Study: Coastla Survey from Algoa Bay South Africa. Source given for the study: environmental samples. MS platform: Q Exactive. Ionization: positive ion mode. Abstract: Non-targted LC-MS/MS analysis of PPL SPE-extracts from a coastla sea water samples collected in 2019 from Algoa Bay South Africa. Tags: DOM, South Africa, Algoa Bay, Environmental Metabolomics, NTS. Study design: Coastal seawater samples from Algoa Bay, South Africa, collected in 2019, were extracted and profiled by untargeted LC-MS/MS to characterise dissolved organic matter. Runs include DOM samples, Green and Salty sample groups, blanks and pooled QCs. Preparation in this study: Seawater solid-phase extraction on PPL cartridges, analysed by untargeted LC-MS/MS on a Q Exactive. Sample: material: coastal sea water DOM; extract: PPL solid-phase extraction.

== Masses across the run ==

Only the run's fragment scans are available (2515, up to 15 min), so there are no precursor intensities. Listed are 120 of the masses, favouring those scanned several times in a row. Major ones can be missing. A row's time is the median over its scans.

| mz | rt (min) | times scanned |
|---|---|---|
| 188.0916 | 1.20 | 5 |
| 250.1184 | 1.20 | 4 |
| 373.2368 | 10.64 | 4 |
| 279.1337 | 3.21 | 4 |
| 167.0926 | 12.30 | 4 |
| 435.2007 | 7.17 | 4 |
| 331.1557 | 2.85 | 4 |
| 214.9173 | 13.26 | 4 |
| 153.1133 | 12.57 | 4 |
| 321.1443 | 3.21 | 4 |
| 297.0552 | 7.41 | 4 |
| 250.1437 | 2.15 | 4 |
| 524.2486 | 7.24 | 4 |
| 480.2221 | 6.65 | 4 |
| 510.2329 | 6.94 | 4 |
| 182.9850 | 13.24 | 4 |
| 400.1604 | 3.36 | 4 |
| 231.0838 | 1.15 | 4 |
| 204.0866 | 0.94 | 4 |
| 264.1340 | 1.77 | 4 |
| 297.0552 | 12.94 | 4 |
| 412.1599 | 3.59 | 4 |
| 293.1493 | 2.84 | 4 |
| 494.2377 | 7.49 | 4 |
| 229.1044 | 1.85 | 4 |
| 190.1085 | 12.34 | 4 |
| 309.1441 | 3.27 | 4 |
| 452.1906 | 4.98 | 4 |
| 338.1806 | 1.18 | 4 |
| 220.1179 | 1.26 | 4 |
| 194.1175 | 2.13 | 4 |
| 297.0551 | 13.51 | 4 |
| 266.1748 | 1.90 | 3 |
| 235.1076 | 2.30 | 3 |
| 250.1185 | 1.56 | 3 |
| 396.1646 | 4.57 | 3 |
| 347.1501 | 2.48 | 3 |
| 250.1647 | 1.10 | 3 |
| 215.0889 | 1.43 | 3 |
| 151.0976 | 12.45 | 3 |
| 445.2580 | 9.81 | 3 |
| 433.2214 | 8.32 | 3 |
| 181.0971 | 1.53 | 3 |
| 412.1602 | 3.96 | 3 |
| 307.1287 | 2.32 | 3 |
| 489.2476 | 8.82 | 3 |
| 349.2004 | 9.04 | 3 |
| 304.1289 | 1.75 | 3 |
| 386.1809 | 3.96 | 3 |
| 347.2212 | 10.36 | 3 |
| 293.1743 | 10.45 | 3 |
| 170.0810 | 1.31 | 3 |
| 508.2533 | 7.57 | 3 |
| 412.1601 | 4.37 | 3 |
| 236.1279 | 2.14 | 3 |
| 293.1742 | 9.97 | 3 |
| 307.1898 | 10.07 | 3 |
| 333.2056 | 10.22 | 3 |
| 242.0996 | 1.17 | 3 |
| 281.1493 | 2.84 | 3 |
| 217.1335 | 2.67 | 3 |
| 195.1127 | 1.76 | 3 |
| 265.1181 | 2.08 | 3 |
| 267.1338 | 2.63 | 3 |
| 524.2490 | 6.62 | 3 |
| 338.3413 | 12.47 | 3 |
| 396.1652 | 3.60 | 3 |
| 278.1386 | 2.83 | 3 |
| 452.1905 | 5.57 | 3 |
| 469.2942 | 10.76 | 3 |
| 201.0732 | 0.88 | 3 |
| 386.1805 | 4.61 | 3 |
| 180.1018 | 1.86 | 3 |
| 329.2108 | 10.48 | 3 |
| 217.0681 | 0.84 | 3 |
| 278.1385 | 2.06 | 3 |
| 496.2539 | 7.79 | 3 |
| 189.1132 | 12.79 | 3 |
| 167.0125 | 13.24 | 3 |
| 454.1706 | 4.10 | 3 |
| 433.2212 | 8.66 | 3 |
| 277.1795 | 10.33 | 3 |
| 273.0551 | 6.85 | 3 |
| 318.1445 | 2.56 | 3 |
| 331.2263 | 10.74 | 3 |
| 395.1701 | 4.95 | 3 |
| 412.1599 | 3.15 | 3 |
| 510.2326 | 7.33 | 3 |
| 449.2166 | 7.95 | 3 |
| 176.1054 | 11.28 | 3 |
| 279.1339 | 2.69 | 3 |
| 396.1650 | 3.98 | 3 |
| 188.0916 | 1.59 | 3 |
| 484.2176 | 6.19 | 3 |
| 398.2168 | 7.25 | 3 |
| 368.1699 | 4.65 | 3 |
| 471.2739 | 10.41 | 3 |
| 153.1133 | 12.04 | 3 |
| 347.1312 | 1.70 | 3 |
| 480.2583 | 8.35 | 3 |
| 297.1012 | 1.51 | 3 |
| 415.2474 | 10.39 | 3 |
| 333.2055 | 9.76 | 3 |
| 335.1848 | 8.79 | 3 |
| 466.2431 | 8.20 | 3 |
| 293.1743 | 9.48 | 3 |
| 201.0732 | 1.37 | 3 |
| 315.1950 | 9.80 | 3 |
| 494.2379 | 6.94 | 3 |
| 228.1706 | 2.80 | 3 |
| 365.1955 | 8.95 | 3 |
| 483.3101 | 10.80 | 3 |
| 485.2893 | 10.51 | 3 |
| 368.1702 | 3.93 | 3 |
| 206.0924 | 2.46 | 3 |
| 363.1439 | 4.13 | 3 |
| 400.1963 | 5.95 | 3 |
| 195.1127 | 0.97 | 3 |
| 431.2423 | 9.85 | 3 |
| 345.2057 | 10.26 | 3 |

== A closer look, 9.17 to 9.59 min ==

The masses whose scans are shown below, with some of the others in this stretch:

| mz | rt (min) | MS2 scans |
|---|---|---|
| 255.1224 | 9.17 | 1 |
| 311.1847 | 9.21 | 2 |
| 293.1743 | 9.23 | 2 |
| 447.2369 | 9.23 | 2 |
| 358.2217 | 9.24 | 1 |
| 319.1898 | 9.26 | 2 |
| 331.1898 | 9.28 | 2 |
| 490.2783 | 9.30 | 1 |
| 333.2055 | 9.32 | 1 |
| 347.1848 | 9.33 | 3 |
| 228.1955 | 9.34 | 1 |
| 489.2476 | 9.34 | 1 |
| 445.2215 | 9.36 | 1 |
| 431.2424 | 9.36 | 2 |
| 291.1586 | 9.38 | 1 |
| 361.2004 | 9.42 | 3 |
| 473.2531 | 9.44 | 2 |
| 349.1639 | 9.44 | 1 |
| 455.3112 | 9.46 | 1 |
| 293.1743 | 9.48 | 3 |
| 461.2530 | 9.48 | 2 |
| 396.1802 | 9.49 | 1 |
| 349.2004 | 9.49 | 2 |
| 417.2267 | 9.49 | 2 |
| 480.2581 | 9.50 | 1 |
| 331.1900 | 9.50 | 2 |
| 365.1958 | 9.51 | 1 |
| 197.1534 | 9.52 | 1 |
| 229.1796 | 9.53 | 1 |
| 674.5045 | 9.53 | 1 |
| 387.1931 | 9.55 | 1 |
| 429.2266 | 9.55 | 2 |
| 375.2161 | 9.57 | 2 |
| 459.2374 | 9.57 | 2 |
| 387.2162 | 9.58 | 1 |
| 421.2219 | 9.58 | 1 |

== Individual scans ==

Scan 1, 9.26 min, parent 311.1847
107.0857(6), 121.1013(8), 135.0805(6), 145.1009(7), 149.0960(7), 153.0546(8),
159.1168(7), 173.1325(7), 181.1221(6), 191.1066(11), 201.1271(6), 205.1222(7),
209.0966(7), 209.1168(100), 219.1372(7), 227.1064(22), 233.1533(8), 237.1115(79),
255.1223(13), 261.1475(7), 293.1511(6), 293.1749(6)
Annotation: Best ion formula, uncertain: C17H27O5+. Estimated probability 0.79.
Peaks:
107.0857 C8H11+
153.0546 C8H9O3+
173.1325 C13H17+
181.1221 C11H17O2+
191.1066 C12H15O2+
201.1271 C14H17O+
205.1222 C13H17O2+
209.0966 C15H13O+
209.1168 C12H17O3+
227.1064 C15H15O2+
233.1533 C15H21O2+ (C2H6O3 lost)
293.1749 C17H25O4+ (H2O lost)

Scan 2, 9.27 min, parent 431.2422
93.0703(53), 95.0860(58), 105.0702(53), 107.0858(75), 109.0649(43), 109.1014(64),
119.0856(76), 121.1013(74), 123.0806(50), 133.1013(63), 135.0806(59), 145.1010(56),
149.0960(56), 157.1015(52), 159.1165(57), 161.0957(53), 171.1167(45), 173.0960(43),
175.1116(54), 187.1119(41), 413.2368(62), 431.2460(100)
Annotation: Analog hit: Bufarenogin | CC12CCC(O)CC1CCC1C2C(=O)C(O)C2(C)C(c3ccc(=O)oc3)CCC12O | [M+H]+ | delta +14.0157 | +CH2. So [M+H]+ of C25H34O6. Treat the relationship as a lead only.
Peaks:
93.0703 C7H9+
95.0860 C7H11+
105.0702 C8H9+
107.0858 C8H11+
109.0649 C7H9O+
109.1014 C8H13+
119.0856 C9H11+
171.1167 C13H15+
175.1116 C12H15O+
431.2460 precursor

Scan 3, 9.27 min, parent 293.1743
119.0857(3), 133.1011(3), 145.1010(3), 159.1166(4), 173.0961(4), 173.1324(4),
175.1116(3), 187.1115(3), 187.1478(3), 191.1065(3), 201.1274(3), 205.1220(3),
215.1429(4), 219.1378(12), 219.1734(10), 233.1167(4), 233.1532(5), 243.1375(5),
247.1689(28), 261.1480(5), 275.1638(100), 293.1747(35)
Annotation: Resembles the [M+H]+ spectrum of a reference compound (CC(C(=O)O)=C1CCC2(C)CCC(=O)C(C)C2C1=O, m/z 265.1434); the precursor differs by +C2H4. Likely C17H24O4, observed as [M+H]+. The scaffold is a hypothesis.
Peaks:
119.0857 C9H11+
173.1324 C13H17+
175.1116 C12H15O+
187.1478 C14H19+
191.1065 C12H15O2+
201.1274 C14H17O+ (C3H8O3 lost)
205.1220 C13H17O2+ (C4H8O2 lost)
219.1378 C14H19O2+ (C3H6O2 lost)
233.1532 C15H21O2+ (C2H4O2 lost)
247.1689 C16H23O2+ (CH2O2 lost)
275.1638 C17H23O3+ (H2O lost)
293.1747 precursor

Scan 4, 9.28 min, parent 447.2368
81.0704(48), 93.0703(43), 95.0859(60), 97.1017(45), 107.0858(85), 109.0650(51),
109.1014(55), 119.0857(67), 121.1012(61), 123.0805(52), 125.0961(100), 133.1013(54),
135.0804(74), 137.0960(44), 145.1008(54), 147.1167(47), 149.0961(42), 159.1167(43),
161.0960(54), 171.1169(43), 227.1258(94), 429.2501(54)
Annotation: C25H35O7+; most likely C25H34O7 as [M+H]+. No structure assigned. Estimated probability 0.83.
Peaks:
81.0704 C6H9+
93.0703 C7H9+
95.0859 C7H11+
97.1017 C7H13+
107.0858 C8H11+
109.0650 C7H9O+
109.1014 C8H13+
119.0857 C9H11+
125.0961 C8H13O+
137.0960 C9H13O+
147.1167 C11H15+
171.1169 C13H15+

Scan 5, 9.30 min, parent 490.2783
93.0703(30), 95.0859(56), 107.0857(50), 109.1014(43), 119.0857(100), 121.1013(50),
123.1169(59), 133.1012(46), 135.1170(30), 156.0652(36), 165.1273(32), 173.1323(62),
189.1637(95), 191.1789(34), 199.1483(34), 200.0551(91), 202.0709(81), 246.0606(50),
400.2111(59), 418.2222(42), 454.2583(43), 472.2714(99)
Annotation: Formula candidates: C27H40NO7+, score 0.89. Assuming C27H40NO7+: fragments: 472.2714 C27H38NO6+, 454.2583 C27H36NO5+, 418.2222 C23H32NO6+, 246.0606 C9H12NO7+, 202.0709 C8H12NO5+, 200.0551 C8H10NO5+, 199.1483 C15H19+, 191.1789 C14H23+, 189.1637 C14H21+, 173.1323 C13H17+, 165.1273 C11H17O+, 156.0652 C7H10NO3+, 135.1170 C10H15+, 123.1169 C9H15+, 119.0857 C9H11+, 109.1014 C8H13+, 107.0857 C8H11+, 95.0859 C7H11+, 93.0703 C7H9+. Neutral losses: 2 H2O to 454.2583.

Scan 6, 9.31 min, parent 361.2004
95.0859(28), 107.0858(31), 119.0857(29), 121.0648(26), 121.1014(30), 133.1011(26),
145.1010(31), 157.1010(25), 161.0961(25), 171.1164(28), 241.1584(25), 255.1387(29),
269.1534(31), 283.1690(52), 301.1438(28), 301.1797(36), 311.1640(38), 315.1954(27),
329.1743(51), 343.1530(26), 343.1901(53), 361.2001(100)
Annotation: The ion is C21H29O5+. Estimated probability 1.00.
Peaks:
95.0859 C7H11+
107.0858 C8H11+
119.0857 C9H11+
121.0648 C8H9O+
171.1164 C13H15+
241.1584 C17H21O+
255.1387 C17H19O2+
269.1534 C18H21O2+ (C3H8O3 lost)
283.1690 C19H23O2+ (C2H6O3 lost)
301.1438 C18H21O4+ (C3H8O lost)
301.1797 C19H25O3+ (C2H4O2 lost)
311.1640 C20H23O3+
315.1954 C20H27O3+ (CH2O2 lost)
329.1743 C20H25O4+ (CH4O lost)
343.1901 C21H27O4+ (H2O lost)
361.2001 precursor

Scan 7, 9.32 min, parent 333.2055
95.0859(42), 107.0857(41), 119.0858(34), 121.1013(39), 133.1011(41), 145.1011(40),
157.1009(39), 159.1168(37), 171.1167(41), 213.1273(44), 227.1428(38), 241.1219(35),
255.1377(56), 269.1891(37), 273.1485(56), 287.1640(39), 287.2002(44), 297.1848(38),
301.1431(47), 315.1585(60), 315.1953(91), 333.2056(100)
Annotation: C20H29O4+; most likely C20H28O4 as [M+H]+. No structure assigned. Estimated probability 0.72.
Peaks:
95.0859 C7H11+
107.0857 C8H11+
119.0858 C9H11+
171.1167 C13H15+
213.1273 C15H17O+
227.1428 C16H19O+
255.1377 C17H19O2+
273.1485 C17H21O3+ (C3H8O lost)
287.1640 C18H23O3+ (C2H6O lost)
287.2002 C19H27O2+ (CH2O2 lost)
297.1848 C20H25O2+ (2 H2O lost)
315.1953 C20H27O3+ (H2O lost)
333.2056 precursor

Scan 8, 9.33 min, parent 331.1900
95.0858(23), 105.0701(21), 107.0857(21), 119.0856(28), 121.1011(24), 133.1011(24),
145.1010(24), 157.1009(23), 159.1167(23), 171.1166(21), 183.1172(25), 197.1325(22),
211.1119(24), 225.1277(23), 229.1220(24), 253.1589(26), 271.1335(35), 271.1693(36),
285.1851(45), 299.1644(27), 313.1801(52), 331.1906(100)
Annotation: The ion is C20H27O4+. Estimated probability 1.00.
Peaks:
95.0858 C7H11+
105.0701 C8H9+
107.0857 C8H11+
119.0856 C9H11+
171.1166 C13H15+
183.1172 C14H15+
197.1325 C15H17+
211.1119 C15H15O+
225.1277 C16H17O+
229.1220 C15H17O2+
253.1589 C18H21O+ (C2H6O3 lost)
271.1335 C17H19O3+ (C3H8O lost)
271.1693 C18H23O2+ (C2H4O2 lost)
285.1851 C19H25O2+ (CH2O2 lost)
299.1644 C19H23O3+ (CH4O lost)
313.1801 C20H25O3+ (H2O lost)
331.1906 precursor

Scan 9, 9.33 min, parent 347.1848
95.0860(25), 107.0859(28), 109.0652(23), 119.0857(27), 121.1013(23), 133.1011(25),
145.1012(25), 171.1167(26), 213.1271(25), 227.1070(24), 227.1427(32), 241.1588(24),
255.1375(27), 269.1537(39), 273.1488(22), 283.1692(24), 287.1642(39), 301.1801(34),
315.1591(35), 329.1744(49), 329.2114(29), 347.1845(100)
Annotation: The ion is C20H27O5+. Estimated probability 1.00.
Peaks:
95.0860 C7H11+
107.0859 C8H11+
109.0652 C7H9O+
119.0857 C9H11+
171.1167 C13H15+
213.1271 C15H17O+
227.1070 C15H15O2+
227.1427 C16H19O+
241.1588 C17H21O+
269.1537 C18H21O2+ (C2H6O3 lost)
273.1488 C17H21O3+ (C3H6O2 lost)
283.1692 C19H23O2+ (CH2O2 + H2O lost)
287.1642 C18H23O3+ (C2H4O2 lost)
301.1801 C19H25O3+ (CH2O2 lost)
315.1591 C19H23O4+ (CH4O lost)
329.1744 C20H25O4+ (H2O lost)
347.1845 precursor

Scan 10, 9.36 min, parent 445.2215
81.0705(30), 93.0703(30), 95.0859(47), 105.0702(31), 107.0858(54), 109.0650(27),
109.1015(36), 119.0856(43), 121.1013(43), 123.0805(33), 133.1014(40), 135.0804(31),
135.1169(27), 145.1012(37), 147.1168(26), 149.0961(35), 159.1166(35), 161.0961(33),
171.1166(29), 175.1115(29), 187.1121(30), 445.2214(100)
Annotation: The ion is C25H33O7+. Estimated probability 1.00.
Peaks:
81.0705 C6H9+
93.0703 C7H9+
95.0859 C7H11+
105.0702 C8H9+
107.0858 C8H11+
109.0650 C7H9O+
109.1015 C8H13+
119.0856 C9H11+
135.1169 C10H15+
147.1168 C11H15+
171.1166 C13H15+
175.1115 C12H15O+
445.2214 precursor

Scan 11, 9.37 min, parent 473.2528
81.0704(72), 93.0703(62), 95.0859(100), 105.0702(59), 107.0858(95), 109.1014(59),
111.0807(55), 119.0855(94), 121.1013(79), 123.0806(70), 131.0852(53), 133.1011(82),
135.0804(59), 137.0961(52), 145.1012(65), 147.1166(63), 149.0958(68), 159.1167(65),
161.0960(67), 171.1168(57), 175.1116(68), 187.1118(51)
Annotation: The ion is C27H37O7+. Estimated probability 1.00.
Peaks:
81.0704 C6H9+
93.0703 C7H9+
95.0859 C7H11+
105.0702 C8H9+
107.0858 C8H11+
109.1014 C8H13+
111.0807 C7H11O+
119.0855 C9H11+
131.0852 C10H11+
137.0961 C9H13O+
147.1166 C11H15+
171.1168 C13H15+
175.1116 C12H15O+

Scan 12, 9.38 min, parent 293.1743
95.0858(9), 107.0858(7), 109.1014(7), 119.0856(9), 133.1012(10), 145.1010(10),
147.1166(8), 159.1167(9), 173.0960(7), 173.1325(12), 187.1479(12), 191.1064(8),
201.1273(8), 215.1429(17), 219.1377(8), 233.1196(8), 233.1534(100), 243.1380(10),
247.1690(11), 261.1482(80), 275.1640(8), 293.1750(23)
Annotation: The ion is C17H25O4+. Estimated probability 1.00.
Peaks:
95.0858 C7H11+
107.0858 C8H11+
109.1014 C8H13+
119.0856 C9H11+
147.1166 C11H15+
173.1325 C13H17+
187.1479 C14H19+
191.1064 C12H15O2+
201.1273 C14H17O+ (C3H8O3 lost)
215.1429 C15H19O+ (C2H6O3 lost)
219.1377 C14H19O2+ (C3H6O2 lost)
233.1534 C15H21O2+ (C2H4O2 lost)
243.1380 C16H19O2+
247.1690 C16H23O2+ (CH2O2 lost)
261.1482 C16H21O3+ (CH4O lost)
275.1640 C17H23O3+ (H2O lost)
293.1750 precursor

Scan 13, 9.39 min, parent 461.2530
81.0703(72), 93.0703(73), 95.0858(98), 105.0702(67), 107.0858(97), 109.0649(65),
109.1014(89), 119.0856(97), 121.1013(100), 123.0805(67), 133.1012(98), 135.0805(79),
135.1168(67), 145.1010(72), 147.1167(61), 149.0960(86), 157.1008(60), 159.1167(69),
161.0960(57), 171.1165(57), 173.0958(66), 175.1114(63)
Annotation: The ion is C26H37O7+. Estimated probability 1.00.
Peaks:
81.0703 C6H9+
93.0703 C7H9+
95.0858 C7H11+
105.0702 C8H9+
107.0858 C8H11+
109.0649 C7H9O+
109.1014 C8H13+
119.0856 C9H11+
135.1168 C10H15+
147.1167 C11H15+
171.1165 C13H15+
175.1114 C12H15O+

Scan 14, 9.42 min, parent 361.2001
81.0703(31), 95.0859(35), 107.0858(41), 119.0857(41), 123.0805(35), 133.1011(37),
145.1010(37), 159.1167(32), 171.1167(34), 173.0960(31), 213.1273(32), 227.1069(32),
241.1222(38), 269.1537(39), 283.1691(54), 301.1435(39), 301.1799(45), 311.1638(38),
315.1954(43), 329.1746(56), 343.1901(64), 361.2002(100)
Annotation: The ion is C21H29O5+. Estimated probability 1.00.
Peaks:
81.0703 C6H9+
95.0859 C7H11+
107.0858 C8H11+
119.0857 C9H11+
171.1167 C13H15+
213.1273 C15H17O+
227.1069 C15H15O2+
241.1222 C16H17O2+
269.1537 C18H21O2+ (C3H8O3 lost)
283.1691 C19H23O2+ (C2H6O3 lost)
301.1435 C18H21O4+ (C3H8O lost)
301.1799 C19H25O3+ (C2H4O2 lost)
311.1638 C20H23O3+
315.1954 C20H27O3+ (CH2O2 lost)
329.1746 C20H25O4+ (CH4O lost)
343.1901 C21H27O4+ (H2O lost)
361.2002 precursor

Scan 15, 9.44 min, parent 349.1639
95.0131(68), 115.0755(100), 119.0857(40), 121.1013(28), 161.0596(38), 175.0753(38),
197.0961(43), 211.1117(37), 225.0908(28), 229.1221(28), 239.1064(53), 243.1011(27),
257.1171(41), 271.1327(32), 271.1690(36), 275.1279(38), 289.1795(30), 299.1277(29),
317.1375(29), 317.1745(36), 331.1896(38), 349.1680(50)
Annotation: The ion is C19H25O6+. Estimated probability 0.99.
Peaks:
95.0131 C5H3O2+
115.0755 C6H11O2+
119.0857 C9H11+
161.0596 C10H9O2+
175.0753 C11H11O2+
197.0961 C14H13O+
211.1117 C15H15O+
229.1221 C15H17O2+
239.1064 C16H15O2+
257.1171 C16H17O3+ (C3H8O3 lost)
271.1327 C17H19O3+ (C2H6O3 lost)
271.1690 C18H23O2+ (CH2O4 lost)
275.1279 C16H19O4+ (C3H6O2 lost)
299.1277 C18H19O4+
349.1680 precursor

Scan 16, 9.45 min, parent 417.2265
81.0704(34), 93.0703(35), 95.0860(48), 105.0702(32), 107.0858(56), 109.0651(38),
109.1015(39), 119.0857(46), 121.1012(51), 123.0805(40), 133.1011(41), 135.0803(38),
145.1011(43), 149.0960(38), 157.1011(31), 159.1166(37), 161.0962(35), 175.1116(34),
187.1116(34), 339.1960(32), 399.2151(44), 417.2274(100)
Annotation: The ion is C24H33O6+. Estimated probability 1.00.
Peaks:
81.0704 C6H9+
93.0703 C7H9+
95.0860 C7H11+
105.0702 C8H9+
107.0858 C8H11+
109.0651 C7H9O+
109.1015 C8H13+
119.0857 C9H11+
175.1116 C12H15O+
339.1960 C22H27O3+ (C2H6O3 lost)
417.2274 precursor

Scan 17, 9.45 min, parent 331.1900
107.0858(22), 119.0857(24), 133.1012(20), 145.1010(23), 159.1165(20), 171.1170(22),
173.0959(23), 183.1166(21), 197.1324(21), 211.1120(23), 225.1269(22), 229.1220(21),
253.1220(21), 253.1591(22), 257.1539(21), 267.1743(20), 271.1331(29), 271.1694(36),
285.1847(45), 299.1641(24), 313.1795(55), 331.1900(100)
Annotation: The ion is C20H27O4+. Estimated probability 1.00.
Peaks:
107.0858 C8H11+
119.0857 C9H11+
171.1170 C13H15+
183.1166 C14H15+
197.1324 C15H17+
211.1120 C15H15O+
229.1220 C15H17O2+
253.1220 C17H17O2+
253.1591 C18H21O+ (C2H6O3 lost)
257.1539 C17H21O2+ (C3H6O2 lost)
267.1743 C19H23O+ (CH2O2 + H2O lost)
271.1331 C17H19O3+ (C3H8O lost)
271.1694 C18H23O2+ (C2H4O2 lost)
285.1847 C19H25O2+ (CH2O2 lost)
299.1641 C19H23O3+ (CH4O lost)
313.1795 C20H25O3+ (H2O lost)
331.1900 precursor

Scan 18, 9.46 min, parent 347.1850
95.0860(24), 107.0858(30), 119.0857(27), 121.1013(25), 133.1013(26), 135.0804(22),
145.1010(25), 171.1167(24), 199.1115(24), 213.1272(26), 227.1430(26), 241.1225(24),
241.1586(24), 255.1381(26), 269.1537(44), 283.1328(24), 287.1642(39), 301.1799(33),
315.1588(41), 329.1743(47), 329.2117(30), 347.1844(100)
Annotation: The ion is C20H27O5+. Estimated probability 1.00.
Peaks:
95.0860 C7H11+
107.0858 C8H11+
119.0857 C9H11+
171.1167 C13H15+
199.1115 C14H15O+
213.1272 C15H17O+
227.1430 C16H19O+
241.1225 C16H17O2+
241.1586 C17H21O+
255.1381 C17H19O2+ (C3H8O3 lost)
269.1537 C18H21O2+ (C2H6O3 lost)
283.1328 C18H19O3+
287.1642 C18H23O3+ (C2H4O2 lost)
301.1799 C19H25O3+ (CH2O2 lost)
315.1588 C19H23O4+ (CH4O lost)
329.1743 C20H25O4+ (H2O lost)
347.1844 precursor

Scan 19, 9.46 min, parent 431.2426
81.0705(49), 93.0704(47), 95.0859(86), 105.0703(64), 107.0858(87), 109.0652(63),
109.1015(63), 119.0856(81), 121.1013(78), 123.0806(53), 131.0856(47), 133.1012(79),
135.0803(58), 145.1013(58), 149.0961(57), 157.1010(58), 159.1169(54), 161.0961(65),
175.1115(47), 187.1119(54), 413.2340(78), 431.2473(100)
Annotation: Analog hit: Bufarenogin | CC12CCC(O)CC1CCC1C2C(=O)C(O)C2(C)C(c3ccc(=O)oc3)CCC12O | [M+H]+ | delta +14.0157 | +CH2. Formula C25H34O6, [M+H]+. Reads as one more CH2 (methylated form or homolog). The link is tentative.
Peaks:
81.0705 C6H9+
93.0704 C7H9+
95.0859 C7H11+
105.0703 C8H9+
107.0858 C8H11+
109.0652 C7H9O+
109.1015 C8H13+
119.0856 C9H11+
131.0856 C10H11+
175.1115 C12H15O+
413.2340 C25H33O5+ (H2O lost)
431.2473 precursor

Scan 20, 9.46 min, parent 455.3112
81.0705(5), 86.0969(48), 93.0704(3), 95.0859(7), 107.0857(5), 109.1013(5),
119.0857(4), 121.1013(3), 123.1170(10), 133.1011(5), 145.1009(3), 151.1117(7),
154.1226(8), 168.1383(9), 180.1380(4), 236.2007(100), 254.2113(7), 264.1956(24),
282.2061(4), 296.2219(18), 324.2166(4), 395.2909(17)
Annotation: C24H43N2O6+; most likely C24H42N2O6 as [M+H]+. No structure assigned. Estimated probability 0.83.
Peaks:
81.0705 C6H9+
86.0969 C5H12N+
95.0859 C7H11+
107.0857 C8H11+
109.1013 C8H13+
123.1170 C9H15+
151.1117 C10H15O+
154.1226 C9H16NO+
168.1383 C10H18NO+
180.1380 C11H18NO+
236.2007 C15H26NO+
254.2113 C15H28NO2+
264.1956 C16H26NO2+
296.2219 C17H30NO3+
324.2166 C18H30NO4+
395.2909 C22H39N2O4+ (C2H4O2 lost)

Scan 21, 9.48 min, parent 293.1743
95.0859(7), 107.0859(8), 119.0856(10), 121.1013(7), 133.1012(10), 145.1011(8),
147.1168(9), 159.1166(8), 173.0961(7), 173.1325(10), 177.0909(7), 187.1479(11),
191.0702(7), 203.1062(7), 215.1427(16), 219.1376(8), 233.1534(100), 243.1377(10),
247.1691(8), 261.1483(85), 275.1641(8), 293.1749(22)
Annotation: The ion is C17H25O4+. Estimated probability 1.00.
Peaks:
95.0859 C7H11+
107.0859 C8H11+
119.0856 C9H11+
147.1168 C11H15+
173.1325 C13H17+
177.0909 C11H13O2+
187.1479 C14H19+
191.0702 C11H11O3+
203.1062 C13H15O2+ (C4H10O2 lost)
215.1427 C15H19O+ (C2H6O3 lost)
219.1376 C14H19O2+ (C3H6O2 lost)
233.1534 C15H21O2+ (C2H4O2 lost)
243.1377 C16H19O2+
247.1691 C16H23O2+ (CH2O2 lost)
261.1483 C16H21O3+ (CH4O lost)
275.1641 C17H23O3+ (H2O lost)
293.1749 precursor

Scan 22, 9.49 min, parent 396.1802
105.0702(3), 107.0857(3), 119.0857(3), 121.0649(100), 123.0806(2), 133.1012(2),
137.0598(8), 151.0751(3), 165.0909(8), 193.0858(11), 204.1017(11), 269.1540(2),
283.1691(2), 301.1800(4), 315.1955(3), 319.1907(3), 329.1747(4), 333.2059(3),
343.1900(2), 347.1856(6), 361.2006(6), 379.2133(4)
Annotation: Best ion formula, uncertain: C23H26NO5+. Estimated probability 0.54.
Peaks:
121.0649 C8H9O+
137.0598 C8H9O2+
165.0909 C10H13O2+
193.0858 C11H13O3+
204.1017 C12H14NO2+
329.1747 C20H25O4+ (C3HNO lost)

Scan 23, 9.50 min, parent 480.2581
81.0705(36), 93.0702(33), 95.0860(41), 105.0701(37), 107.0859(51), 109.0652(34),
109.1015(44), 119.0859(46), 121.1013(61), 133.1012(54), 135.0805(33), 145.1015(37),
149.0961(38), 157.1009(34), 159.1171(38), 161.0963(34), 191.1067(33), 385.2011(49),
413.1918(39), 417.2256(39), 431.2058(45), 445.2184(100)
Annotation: The ion is C25H38NO8+. Estimated probability 1.00.
Peaks:
81.0705 C6H9+
93.0702 C7H9+
95.0860 C7H11+
105.0701 C8H9+
107.0859 C8H11+
109.0652 C7H9O+
109.1015 C8H13+
119.0859 C9H11+
191.1067 C12H15O2+
385.2011 C23H29O5+
431.2058 C24H31O7+

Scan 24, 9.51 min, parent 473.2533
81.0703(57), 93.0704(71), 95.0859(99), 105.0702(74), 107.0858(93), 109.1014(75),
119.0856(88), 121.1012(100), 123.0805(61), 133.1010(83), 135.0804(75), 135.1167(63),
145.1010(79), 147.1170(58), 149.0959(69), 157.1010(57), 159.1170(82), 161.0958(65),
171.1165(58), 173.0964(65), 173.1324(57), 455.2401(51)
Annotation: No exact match. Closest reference: Bufarenogin, CC12CCC(O)CC1CCC1C2C(=O)C(O)C2(C)C(c3ccc(=O)oc3)CCC12O ([M+H]+ 417.2272), shifted by +56.0262 (+C3H4O). Ion C27H37O7+, neutral C27H36O7. The scaffold is a hypothesis.
Peaks:
81.0703 C6H9+
93.0704 C7H9+
95.0859 C7H11+
105.0702 C8H9+
107.0858 C8H11+
109.1014 C8H13+
119.0856 C9H11+
135.1167 C10H15+
147.1170 C11H15+
171.1165 C13H15+

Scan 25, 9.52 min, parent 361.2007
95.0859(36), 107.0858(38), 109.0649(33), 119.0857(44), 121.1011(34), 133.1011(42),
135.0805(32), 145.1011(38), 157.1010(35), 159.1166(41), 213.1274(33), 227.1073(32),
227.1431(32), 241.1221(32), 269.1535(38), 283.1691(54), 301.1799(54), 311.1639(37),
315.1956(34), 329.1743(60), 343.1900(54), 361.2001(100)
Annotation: The ion is C21H29O5+. Estimated probability 1.00.
Peaks:
95.0859 C7H11+
107.0858 C8H11+
109.0649 C7H9O+
119.0857 C9H11+
213.1274 C15H17O+
227.1073 C15H15O2+
227.1431 C16H19O+
241.1221 C16H17O2+
269.1535 C18H21O2+ (C3H8O3 lost)
283.1691 C19H23O2+ (C2H6O3 lost)
301.1799 C19H25O3+ (C2H4O2 lost)
311.1639 C20H23O3+
315.1956 C20H27O3+ (CH2O2 lost)
329.1743 C20H25O4+ (CH4O lost)
343.1900 C21H27O4+ (H2O lost)
361.2001 precursor

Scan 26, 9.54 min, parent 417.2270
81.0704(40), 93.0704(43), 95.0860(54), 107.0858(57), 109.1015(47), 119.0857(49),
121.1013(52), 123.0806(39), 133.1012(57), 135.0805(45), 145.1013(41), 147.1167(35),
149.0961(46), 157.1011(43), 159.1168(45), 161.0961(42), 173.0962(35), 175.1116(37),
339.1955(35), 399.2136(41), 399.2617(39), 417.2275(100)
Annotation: The ion is C24H33O6+. Estimated probability 1.00.
Peaks:
81.0704 C6H9+
93.0704 C7H9+
95.0860 C7H11+
107.0858 C8H11+
109.1015 C8H13+
119.0857 C9H11+
147.1167 C11H15+
175.1116 C12H15O+
339.1955 C22H27O3+ (C2H6O3 lost)
417.2275 precursor

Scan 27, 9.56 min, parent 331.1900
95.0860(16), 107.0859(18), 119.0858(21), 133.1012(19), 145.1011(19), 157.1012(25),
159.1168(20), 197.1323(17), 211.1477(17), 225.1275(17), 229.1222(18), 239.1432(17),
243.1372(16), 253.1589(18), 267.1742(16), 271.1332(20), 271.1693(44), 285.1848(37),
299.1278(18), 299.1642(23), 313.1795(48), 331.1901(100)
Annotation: The ion is C20H27O4+. Estimated probability 1.00.
Peaks:
95.0860 C7H11+
107.0859 C8H11+
119.0858 C9H11+
197.1323 C15H17+
211.1477 C16H19+
225.1275 C16H17O+
229.1222 C15H17O2+
239.1432 C17H19O+ (C3H8O3 lost)
253.1589 C18H21O+ (C2H6O3 lost)
267.1742 C19H23O+ (CH2O2 + H2O lost)
271.1332 C17H19O3+ (C3H8O lost)
271.1693 C18H23O2+ (C2H4O2 lost)
285.1848 C19H25O2+ (CH2O2 lost)
299.1642 C19H23O3+ (CH4O lost)
313.1795 C20H25O3+ (H2O lost)
331.1901 precursor

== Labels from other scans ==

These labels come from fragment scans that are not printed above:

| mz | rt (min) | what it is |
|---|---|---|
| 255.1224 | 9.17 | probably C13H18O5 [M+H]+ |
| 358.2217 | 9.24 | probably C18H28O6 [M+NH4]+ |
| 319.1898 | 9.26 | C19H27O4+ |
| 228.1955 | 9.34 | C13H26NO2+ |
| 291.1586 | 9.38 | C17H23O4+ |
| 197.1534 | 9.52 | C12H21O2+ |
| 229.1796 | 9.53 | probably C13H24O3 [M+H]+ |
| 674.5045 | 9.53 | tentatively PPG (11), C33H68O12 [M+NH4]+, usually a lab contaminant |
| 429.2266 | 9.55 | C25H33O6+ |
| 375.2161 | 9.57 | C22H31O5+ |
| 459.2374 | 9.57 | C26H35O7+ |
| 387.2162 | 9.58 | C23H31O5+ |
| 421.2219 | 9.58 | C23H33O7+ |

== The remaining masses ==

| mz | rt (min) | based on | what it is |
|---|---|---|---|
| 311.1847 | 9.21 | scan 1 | tentatively C17H27O5+ |
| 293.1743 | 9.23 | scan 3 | probably C17H24O4 [M+H]+ |
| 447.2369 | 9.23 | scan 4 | probably C25H34O7 [M+H]+ |
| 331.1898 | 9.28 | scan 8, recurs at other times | C20H27O4+ (perhaps background, or a peak's tail) |
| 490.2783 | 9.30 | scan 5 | not assigned |
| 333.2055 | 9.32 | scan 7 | probably C20H28O4 [M+H]+ |
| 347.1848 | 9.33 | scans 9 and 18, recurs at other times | C20H27O5+ (perhaps background, or a peak's tail) |
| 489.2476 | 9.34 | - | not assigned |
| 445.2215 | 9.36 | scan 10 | C25H33O7+ |
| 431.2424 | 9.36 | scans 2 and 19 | probably C25H34O6 [M+H]+ |
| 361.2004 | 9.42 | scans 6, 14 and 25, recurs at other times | C21H29O5+ (perhaps background, or a peak's tail) |
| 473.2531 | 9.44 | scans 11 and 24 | probably C27H36O7 [M+H]+ |
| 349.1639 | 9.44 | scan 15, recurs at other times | C19H25O6+ (perhaps background, or a peak's tail) |
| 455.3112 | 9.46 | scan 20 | probably C24H42N2O6 [M+H]+ |
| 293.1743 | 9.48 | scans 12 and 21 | C17H25O4+ |
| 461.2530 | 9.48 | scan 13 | C26H37O7+ |
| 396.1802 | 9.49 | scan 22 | tentatively C23H26NO5+ |
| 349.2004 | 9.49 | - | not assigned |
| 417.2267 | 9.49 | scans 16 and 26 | C24H33O6+ |
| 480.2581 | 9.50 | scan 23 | C25H38NO8+ |
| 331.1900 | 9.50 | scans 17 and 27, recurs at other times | C20H27O4+ (perhaps background, or a peak's tail) |
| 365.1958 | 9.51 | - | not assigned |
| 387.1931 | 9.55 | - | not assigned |